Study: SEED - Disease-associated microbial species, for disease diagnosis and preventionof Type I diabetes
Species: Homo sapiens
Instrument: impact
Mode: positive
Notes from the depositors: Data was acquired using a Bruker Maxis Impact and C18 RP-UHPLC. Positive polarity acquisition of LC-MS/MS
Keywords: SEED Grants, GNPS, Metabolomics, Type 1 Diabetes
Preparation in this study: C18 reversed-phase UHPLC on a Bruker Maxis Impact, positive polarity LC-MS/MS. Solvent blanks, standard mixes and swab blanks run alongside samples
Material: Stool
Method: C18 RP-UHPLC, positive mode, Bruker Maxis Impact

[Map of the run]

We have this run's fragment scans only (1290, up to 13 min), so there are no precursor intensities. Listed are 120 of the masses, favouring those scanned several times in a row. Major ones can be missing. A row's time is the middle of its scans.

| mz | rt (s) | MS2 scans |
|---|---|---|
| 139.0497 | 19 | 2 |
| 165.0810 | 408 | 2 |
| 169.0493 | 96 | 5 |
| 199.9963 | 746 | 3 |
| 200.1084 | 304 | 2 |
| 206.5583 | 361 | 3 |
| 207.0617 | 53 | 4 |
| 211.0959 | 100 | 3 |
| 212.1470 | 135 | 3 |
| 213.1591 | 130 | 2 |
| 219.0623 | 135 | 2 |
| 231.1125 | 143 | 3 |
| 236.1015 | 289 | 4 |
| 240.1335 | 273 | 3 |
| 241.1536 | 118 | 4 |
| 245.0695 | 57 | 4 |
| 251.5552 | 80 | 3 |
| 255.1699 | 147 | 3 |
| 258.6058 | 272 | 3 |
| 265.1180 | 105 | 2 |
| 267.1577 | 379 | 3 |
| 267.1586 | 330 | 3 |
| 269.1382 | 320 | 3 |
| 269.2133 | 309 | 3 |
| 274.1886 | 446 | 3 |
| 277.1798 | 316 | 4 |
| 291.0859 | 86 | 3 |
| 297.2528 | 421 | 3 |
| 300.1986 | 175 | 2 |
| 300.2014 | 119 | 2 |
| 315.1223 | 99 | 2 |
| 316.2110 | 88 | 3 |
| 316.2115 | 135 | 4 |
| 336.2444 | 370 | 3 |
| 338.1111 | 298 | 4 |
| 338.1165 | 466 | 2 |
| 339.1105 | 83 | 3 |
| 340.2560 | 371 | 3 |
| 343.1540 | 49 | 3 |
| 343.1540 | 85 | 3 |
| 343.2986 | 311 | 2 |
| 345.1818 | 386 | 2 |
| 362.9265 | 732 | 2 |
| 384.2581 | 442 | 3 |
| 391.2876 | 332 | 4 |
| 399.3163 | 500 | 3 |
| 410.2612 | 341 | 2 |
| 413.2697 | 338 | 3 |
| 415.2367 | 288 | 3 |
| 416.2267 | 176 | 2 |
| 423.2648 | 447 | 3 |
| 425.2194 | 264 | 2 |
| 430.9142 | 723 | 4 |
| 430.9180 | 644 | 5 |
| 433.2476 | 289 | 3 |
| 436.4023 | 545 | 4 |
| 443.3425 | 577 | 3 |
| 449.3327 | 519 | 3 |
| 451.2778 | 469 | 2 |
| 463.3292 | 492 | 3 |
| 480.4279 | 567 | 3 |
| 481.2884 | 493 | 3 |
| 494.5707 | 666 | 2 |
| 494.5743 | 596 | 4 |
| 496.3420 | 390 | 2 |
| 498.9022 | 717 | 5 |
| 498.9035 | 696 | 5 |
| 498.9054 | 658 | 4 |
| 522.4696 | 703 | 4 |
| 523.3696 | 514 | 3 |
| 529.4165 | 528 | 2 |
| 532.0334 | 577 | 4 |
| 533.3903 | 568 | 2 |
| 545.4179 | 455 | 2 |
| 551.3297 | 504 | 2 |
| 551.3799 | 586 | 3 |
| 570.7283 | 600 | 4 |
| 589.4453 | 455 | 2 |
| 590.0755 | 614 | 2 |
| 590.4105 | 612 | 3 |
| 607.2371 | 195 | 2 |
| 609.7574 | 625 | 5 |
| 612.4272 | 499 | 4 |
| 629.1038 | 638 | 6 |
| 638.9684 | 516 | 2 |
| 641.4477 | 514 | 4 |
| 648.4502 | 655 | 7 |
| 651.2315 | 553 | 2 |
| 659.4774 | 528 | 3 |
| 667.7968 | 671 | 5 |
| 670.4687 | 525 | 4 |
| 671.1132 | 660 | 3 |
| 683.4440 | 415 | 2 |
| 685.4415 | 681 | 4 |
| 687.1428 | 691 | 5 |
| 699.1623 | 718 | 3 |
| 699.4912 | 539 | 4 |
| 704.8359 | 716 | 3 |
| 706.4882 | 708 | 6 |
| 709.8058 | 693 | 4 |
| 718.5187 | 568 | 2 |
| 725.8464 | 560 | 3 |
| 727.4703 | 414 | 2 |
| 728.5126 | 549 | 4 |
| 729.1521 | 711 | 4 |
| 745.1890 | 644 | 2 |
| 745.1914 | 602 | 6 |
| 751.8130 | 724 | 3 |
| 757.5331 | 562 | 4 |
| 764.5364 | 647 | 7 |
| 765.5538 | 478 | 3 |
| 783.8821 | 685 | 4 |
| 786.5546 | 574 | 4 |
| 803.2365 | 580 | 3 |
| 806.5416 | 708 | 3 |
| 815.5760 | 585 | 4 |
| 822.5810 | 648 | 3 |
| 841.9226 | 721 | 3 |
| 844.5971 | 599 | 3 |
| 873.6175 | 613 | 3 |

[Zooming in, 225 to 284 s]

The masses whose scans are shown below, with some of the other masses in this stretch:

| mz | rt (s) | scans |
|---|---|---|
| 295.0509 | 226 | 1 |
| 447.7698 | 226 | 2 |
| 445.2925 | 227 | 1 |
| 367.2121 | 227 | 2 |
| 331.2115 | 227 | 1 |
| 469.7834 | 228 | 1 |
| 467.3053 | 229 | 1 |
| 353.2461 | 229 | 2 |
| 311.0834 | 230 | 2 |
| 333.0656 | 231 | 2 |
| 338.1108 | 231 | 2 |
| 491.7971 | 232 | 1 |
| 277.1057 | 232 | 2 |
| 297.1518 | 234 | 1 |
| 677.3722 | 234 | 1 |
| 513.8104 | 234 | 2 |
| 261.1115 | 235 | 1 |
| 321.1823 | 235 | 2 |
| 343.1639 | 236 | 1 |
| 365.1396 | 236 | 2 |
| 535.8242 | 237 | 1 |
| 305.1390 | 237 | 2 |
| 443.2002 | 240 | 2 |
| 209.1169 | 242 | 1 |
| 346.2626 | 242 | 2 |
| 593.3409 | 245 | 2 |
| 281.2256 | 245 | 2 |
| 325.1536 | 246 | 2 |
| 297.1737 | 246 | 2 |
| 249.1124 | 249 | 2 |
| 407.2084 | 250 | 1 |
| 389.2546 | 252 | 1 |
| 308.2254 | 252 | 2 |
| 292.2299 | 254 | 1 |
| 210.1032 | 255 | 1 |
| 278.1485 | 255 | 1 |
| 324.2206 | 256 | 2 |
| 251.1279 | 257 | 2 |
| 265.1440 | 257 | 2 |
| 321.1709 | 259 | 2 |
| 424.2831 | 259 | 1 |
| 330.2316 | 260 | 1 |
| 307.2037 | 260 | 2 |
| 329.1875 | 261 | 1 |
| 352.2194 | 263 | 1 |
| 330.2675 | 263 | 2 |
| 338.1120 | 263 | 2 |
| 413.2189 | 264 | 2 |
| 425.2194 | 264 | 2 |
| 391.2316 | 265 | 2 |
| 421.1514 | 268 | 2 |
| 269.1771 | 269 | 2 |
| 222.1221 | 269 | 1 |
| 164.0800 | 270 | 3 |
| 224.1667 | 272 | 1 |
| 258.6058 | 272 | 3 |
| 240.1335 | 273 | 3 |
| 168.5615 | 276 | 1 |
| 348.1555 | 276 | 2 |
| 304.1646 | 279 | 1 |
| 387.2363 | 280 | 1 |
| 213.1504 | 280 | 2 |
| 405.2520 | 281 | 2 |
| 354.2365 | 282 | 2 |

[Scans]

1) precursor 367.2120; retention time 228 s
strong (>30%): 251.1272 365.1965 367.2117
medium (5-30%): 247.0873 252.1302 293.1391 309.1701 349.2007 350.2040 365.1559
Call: Ion formula probably C18H32NaO6+. This scan alone may not settle the call.

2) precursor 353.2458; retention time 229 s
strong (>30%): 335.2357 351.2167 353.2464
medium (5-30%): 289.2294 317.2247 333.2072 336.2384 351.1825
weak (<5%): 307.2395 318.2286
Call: Ion C19H33N2O4+, likely [M+H]+ of C19H32N2O4; structure open. Estimated probability 0.72.

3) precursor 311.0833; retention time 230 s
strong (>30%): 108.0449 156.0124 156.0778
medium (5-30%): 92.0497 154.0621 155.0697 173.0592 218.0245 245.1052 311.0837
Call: Assigned ions: 245.1052 C12H13N4O2+, 156.0124 C6H6NO2S+, 108.0449 C6H6NO+, 92.0497 C6H6N+. Likely Sulfadimethoxine, COc1cc(NS(=O)(=O)c2ccc(N)cc2)nc(OC)n1 (C12H14N4O4S, [M+H]+). Estimated probability 0.79. Class: Benzene and substituted derivatives.
Structure candidates for C12H14N4O4S [M+H]+, most likely first:
- 0.79 Sulfadimethoxine, COc1cc(NS(=O)(=O)c2ccc(N)cc2)nc(OC)n1
- 0.09 sulphamoprine, COc1cc(OC)nc(NS(=O)(=O)c2ccc(N)cc2)n1
- 0.05 Sulfadoxine, COc1ncnc(NS(=O)(=O)c2ccc(N)cc2)c1OC
- 0.07 not listed

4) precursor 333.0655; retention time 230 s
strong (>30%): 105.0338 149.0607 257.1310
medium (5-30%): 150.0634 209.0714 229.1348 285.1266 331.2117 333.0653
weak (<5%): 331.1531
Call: Appears at about the same time as scan 3, and together they fit one molecule, C12H14N4O4S, as [M+H]+ there and [M+Na]+ here. [M+Na]+ of C12H14N4O4S; a weak lead is Sulfadimethoxine, COc1cc(NS(=O)(=O)c2ccc(N)cc2)nc(OC)n1 or something close to it. This scan alone may not settle the call. Estimated probability 0.68.
Structure candidates for C12H14N4O4S [M+Na]+, most likely first:
- 0.23 Sulfadimethoxine, COc1cc(NS(=O)(=O)c2ccc(N)cc2)nc(OC)n1
- 0.77 not listed

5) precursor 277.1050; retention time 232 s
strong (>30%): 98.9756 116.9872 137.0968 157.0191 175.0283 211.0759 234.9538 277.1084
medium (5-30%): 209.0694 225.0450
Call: Likely inorganic or metal-containing ion. This scan alone may not settle the call. Estimated probability 0.72.

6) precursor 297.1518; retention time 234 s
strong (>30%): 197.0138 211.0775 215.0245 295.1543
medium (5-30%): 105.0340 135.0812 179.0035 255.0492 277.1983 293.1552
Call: Ion formula probably C19H21O3+. This scan alone may not settle the call. Some main peaks are unassigned, so the spectrum may be mixed.

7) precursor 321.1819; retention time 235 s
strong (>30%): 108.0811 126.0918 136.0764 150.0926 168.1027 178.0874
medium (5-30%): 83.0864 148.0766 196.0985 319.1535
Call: Ion C17H25N2O4+, likely [M+H]+ of C17H24N2O4; structure open. This scan alone may not settle the call. Estimated probability 0.86.

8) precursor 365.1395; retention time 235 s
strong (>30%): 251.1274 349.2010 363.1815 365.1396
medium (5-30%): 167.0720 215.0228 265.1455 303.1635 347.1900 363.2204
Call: Ion formula probably C20H22NaO5+. Another ion of the same compound would help confirm this.

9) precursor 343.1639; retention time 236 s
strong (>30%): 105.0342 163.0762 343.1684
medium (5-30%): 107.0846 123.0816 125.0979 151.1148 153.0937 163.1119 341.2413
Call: Appears at about the same time as scan 7, and the two masses fit one molecule, C17H24N2O4, as [M+H]+ there and [M+Na]+ here. Without that clue: Ion formula probably C19H23N2O4+. This scan alone may not settle the call. Estimated probability 0.69.

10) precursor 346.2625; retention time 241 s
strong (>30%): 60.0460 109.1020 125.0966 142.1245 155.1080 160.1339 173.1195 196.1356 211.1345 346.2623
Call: Ion formula probably C18H36NO5+. This scan alone may not settle the call. Estimated probability 0.56.

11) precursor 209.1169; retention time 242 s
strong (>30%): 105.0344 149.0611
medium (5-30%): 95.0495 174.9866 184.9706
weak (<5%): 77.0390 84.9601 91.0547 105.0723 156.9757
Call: Ion C12H17O3+, likely [M+H]+ of C12H16O3; structure open. Estimated probability 0.87. Class: Benzene and substituted derivatives. This scan alone may not settle the call.
Structure candidates for C12H16O3 [M+H]+, most likely first:
- 0.39 2-propoxyethyl benzoate, CCCOCCOC(=O)c1ccccc1
- 0.14 2-propan-2-yloxyethyl benzoate, CC(C)OCCOC(=O)c1ccccc1
- 0.47 not listed

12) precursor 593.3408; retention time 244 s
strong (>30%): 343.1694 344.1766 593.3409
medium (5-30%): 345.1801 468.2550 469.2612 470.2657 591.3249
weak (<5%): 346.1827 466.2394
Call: Ion formula probably C33H45N4O6+. This scan alone may not settle the call. Estimated probability 0.70.

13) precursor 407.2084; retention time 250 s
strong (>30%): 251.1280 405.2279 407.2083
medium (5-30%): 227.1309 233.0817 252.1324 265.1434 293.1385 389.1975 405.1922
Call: Ion formula probably C20H32NaO7+. This scan alone may not settle the call.

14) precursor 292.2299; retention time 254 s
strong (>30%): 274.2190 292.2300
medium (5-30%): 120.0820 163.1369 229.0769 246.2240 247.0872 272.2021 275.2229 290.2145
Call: Ion C18H30NO2+, likely [M+H]+ of C18H29NO2; structure open. This scan alone may not settle the call. Estimated probability 0.73.

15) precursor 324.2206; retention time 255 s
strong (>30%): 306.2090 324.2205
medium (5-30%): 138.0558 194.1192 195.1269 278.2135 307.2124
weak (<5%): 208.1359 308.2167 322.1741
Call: Ion formula probably C18H30NO4+. This scan alone may not settle the call. Estimated probability 0.76.

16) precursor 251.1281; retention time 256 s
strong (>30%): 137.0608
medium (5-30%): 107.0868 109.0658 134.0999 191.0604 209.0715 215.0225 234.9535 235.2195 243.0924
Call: Ion formula probably C14H19O4+. This scan alone may not settle the call. Estimated probability 0.81.

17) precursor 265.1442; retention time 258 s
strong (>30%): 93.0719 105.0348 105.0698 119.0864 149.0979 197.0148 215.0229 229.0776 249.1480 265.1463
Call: Fragments: 119.0864 C9H11+, 105.0698 C8H9+, 105.0348 C7H5O+. Ion formula C15H21O4+; adduct and structure open. Some main peaks are unassigned, so the spectrum may be mixed.

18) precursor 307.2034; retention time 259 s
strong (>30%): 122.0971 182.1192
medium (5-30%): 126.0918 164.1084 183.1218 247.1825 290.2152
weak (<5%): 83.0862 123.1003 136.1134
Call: Fragment formulas: 247.1825 C15H23N2O+, 182.1192 C10H16NO2+, 164.1084 C10H14NO+, 122.0971 C8H12N+. Ion formula probably C17H27N2O3+. Estimated probability 0.51.

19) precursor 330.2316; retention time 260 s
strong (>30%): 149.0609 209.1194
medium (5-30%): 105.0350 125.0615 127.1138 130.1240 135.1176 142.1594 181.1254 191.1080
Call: Ion C17H32NO5+, likely [M+NH4]+ of C17H28O5; structure open. This scan alone may not settle the call. Estimated probability 0.72.

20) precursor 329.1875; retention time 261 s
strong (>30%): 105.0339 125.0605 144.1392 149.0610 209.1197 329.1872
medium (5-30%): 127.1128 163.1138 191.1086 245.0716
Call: Ion formula probably C17H26N2NaO3+. This scan alone may not settle the call. Estimated probability 0.65.

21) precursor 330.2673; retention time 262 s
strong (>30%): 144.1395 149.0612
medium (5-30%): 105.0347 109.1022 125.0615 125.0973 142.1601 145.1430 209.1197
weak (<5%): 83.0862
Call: Ion formula probably C18H36NO4+. Estimated probability 0.50.

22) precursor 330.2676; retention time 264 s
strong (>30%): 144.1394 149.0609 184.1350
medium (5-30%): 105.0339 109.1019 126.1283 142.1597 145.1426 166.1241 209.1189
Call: Fragments: 184.1350 C10H18NO2+, 166.1241 C10H16NO+, 149.0609 C9H9O2+, 144.1394 C8H18NO+, 109.1019 C8H13+, 105.0339 C7H5O+. Ion formula probably C18H36NO4+. Estimated probability 0.50.

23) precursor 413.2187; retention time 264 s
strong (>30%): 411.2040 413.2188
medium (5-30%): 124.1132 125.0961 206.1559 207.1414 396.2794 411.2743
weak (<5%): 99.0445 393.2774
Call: Ion formula probably C19H34NaO8+. Another ion of the same compound would help confirm this.

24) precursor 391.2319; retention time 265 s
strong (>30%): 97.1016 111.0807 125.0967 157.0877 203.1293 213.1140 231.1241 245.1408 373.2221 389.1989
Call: Ion formula probably C19H35O8+. This scan alone may not settle the call. Estimated probability 0.75.

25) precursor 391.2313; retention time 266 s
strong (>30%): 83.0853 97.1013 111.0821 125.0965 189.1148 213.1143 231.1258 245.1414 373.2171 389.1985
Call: Ion formula probably C19H35O8+. This scan alone may not settle the call.

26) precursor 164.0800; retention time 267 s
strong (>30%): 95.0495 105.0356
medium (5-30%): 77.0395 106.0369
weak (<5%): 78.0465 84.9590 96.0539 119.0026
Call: Ion formula probably C10H11O2+. The selected precursor is its M+1 isotope peak.

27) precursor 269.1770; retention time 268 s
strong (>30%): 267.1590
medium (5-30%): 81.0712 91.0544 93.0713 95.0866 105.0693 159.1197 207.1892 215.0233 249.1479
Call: Ion formula probably C15H25O4+. This scan alone may not settle the call.

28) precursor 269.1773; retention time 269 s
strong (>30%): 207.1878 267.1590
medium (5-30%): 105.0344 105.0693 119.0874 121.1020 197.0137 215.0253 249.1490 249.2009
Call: Ion formula probably C15H25O4+. This scan alone may not settle the call.

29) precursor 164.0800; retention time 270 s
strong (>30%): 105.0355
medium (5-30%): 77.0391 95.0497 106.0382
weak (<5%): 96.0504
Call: Ion formula probably C10H11O2+. The selected precursor is its M+1 isotope peak.

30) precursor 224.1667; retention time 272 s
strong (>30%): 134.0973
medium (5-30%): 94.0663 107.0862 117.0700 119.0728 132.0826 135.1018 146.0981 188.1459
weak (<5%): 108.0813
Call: Ion C13H22NO2+, likely [M+H]+ of C13H21NO2; structure open. This scan alone may not settle the call. Estimated probability 0.73.

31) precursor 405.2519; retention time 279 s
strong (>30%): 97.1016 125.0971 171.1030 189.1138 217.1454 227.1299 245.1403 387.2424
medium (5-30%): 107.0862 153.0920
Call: Ion formula probably C20H37O8+.

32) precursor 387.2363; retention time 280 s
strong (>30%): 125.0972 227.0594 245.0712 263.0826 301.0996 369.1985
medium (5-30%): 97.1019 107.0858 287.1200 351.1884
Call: Ion formula probably C20H35O7+. This scan alone may not settle the call. Some main peaks are unassigned, so the spectrum may be mixed.

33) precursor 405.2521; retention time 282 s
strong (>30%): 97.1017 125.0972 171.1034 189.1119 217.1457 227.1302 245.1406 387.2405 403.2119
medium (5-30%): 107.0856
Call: Fragment formulas: 245.1406 C12H21O5+, 125.0972 C8H13O+, 97.1017 C7H13+. Ion formula probably C20H37O8+.

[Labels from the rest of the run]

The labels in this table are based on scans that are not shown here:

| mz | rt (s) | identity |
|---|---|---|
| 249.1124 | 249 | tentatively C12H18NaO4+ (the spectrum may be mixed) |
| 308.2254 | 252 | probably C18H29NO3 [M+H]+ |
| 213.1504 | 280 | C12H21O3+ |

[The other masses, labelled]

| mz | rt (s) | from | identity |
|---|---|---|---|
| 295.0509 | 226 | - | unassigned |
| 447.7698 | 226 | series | probably an ethoxylated polymer, one of a series 44.026 Da apart in neutral mass |
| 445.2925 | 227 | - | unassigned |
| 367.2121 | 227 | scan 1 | tentatively C18H32NaO6+ |
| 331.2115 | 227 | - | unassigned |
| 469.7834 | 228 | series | probably an ethoxylated polymer, one of a series 44.026 Da apart in neutral mass |
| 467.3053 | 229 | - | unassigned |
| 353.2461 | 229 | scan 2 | probably C19H32N2O4 [M+H]+ |
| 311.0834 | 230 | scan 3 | likely Sulfadimethoxine, C12H14N4O4S [M+H]+, often an added standard |
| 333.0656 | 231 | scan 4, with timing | probably [M+Na]+ of the molecule that gives 311.0834 (likely Sulfadimethoxine), often an added standard |
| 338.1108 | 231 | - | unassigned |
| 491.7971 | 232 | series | probably an ethoxylated polymer, one of a series 44.026 Da apart in neutral mass |
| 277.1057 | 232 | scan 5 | probably an inorganic or metal-containing ion |
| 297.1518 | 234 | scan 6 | tentatively C19H21O3+ (the spectrum may be mixed) |
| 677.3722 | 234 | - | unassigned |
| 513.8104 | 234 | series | probably an ethoxylated polymer, one of a series 44.026 Da apart in neutral mass |
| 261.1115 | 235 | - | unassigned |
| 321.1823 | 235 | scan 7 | probably C17H24N2O4 [M+H]+ |
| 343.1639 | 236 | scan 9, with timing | tentatively C19H23N2O4+, though it may just be [M+Na]+ of the molecule that gives 321.1823 (C17H24N2O4) |
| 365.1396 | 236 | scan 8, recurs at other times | tentatively C20H22NaO5+ (perhaps background, or a peak's tail) |
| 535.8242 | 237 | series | probably an ethoxylated polymer, one of a series 44.026 Da apart in neutral mass |
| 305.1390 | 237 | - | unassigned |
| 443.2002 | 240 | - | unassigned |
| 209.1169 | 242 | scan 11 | probably C12H16O3 [M+H]+ |
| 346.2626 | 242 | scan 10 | tentatively C18H36NO5+ |
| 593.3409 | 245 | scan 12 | tentatively C33H45N4O6+ |
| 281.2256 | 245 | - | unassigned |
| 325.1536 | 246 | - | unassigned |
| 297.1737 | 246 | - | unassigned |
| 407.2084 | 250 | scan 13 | tentatively C20H32NaO7+ |
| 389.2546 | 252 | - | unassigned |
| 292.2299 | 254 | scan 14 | probably C18H29NO2 [M+H]+ |
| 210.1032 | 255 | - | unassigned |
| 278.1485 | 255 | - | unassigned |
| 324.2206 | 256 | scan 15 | tentatively C18H30NO4+ |
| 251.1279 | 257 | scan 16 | tentatively C14H19O4+ |
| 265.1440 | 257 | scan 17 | probably C15H21O4+ (the spectrum may be mixed) |
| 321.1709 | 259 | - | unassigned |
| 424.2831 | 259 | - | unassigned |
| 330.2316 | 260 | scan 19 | probably C17H28O5 [M+NH4]+ |
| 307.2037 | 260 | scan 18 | tentatively C17H27N2O3+ |
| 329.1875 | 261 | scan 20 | tentatively C17H26N2NaO3+ |
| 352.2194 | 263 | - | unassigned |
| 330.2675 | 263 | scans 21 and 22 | tentatively C18H36NO4+ |
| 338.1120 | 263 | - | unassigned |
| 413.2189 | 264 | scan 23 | tentatively C19H34NaO8+ |
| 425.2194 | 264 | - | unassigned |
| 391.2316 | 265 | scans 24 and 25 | tentatively C19H35O8+ |
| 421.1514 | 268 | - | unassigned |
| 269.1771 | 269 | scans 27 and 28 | tentatively C15H25O4+ |
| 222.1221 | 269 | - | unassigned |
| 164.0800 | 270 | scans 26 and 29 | perhaps an isotope peak of C10H11O2+ |
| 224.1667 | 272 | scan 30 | probably C13H21NO2 [M+H]+ |
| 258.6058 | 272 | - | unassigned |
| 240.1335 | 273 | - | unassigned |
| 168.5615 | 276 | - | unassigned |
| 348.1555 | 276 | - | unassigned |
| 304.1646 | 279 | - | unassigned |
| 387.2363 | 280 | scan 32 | tentatively C20H35O7+ (the spectrum may be mixed) |
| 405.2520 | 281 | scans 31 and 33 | tentatively C20H37O8+ |
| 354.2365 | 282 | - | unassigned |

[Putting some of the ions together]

- At 230 s, 2 masses probably come from one molecule, likely Sulfadimethoxine (C12H14N4O4S), often an added standard: 311.0834 [M+H]+ and 333.0656 [M+Na]+.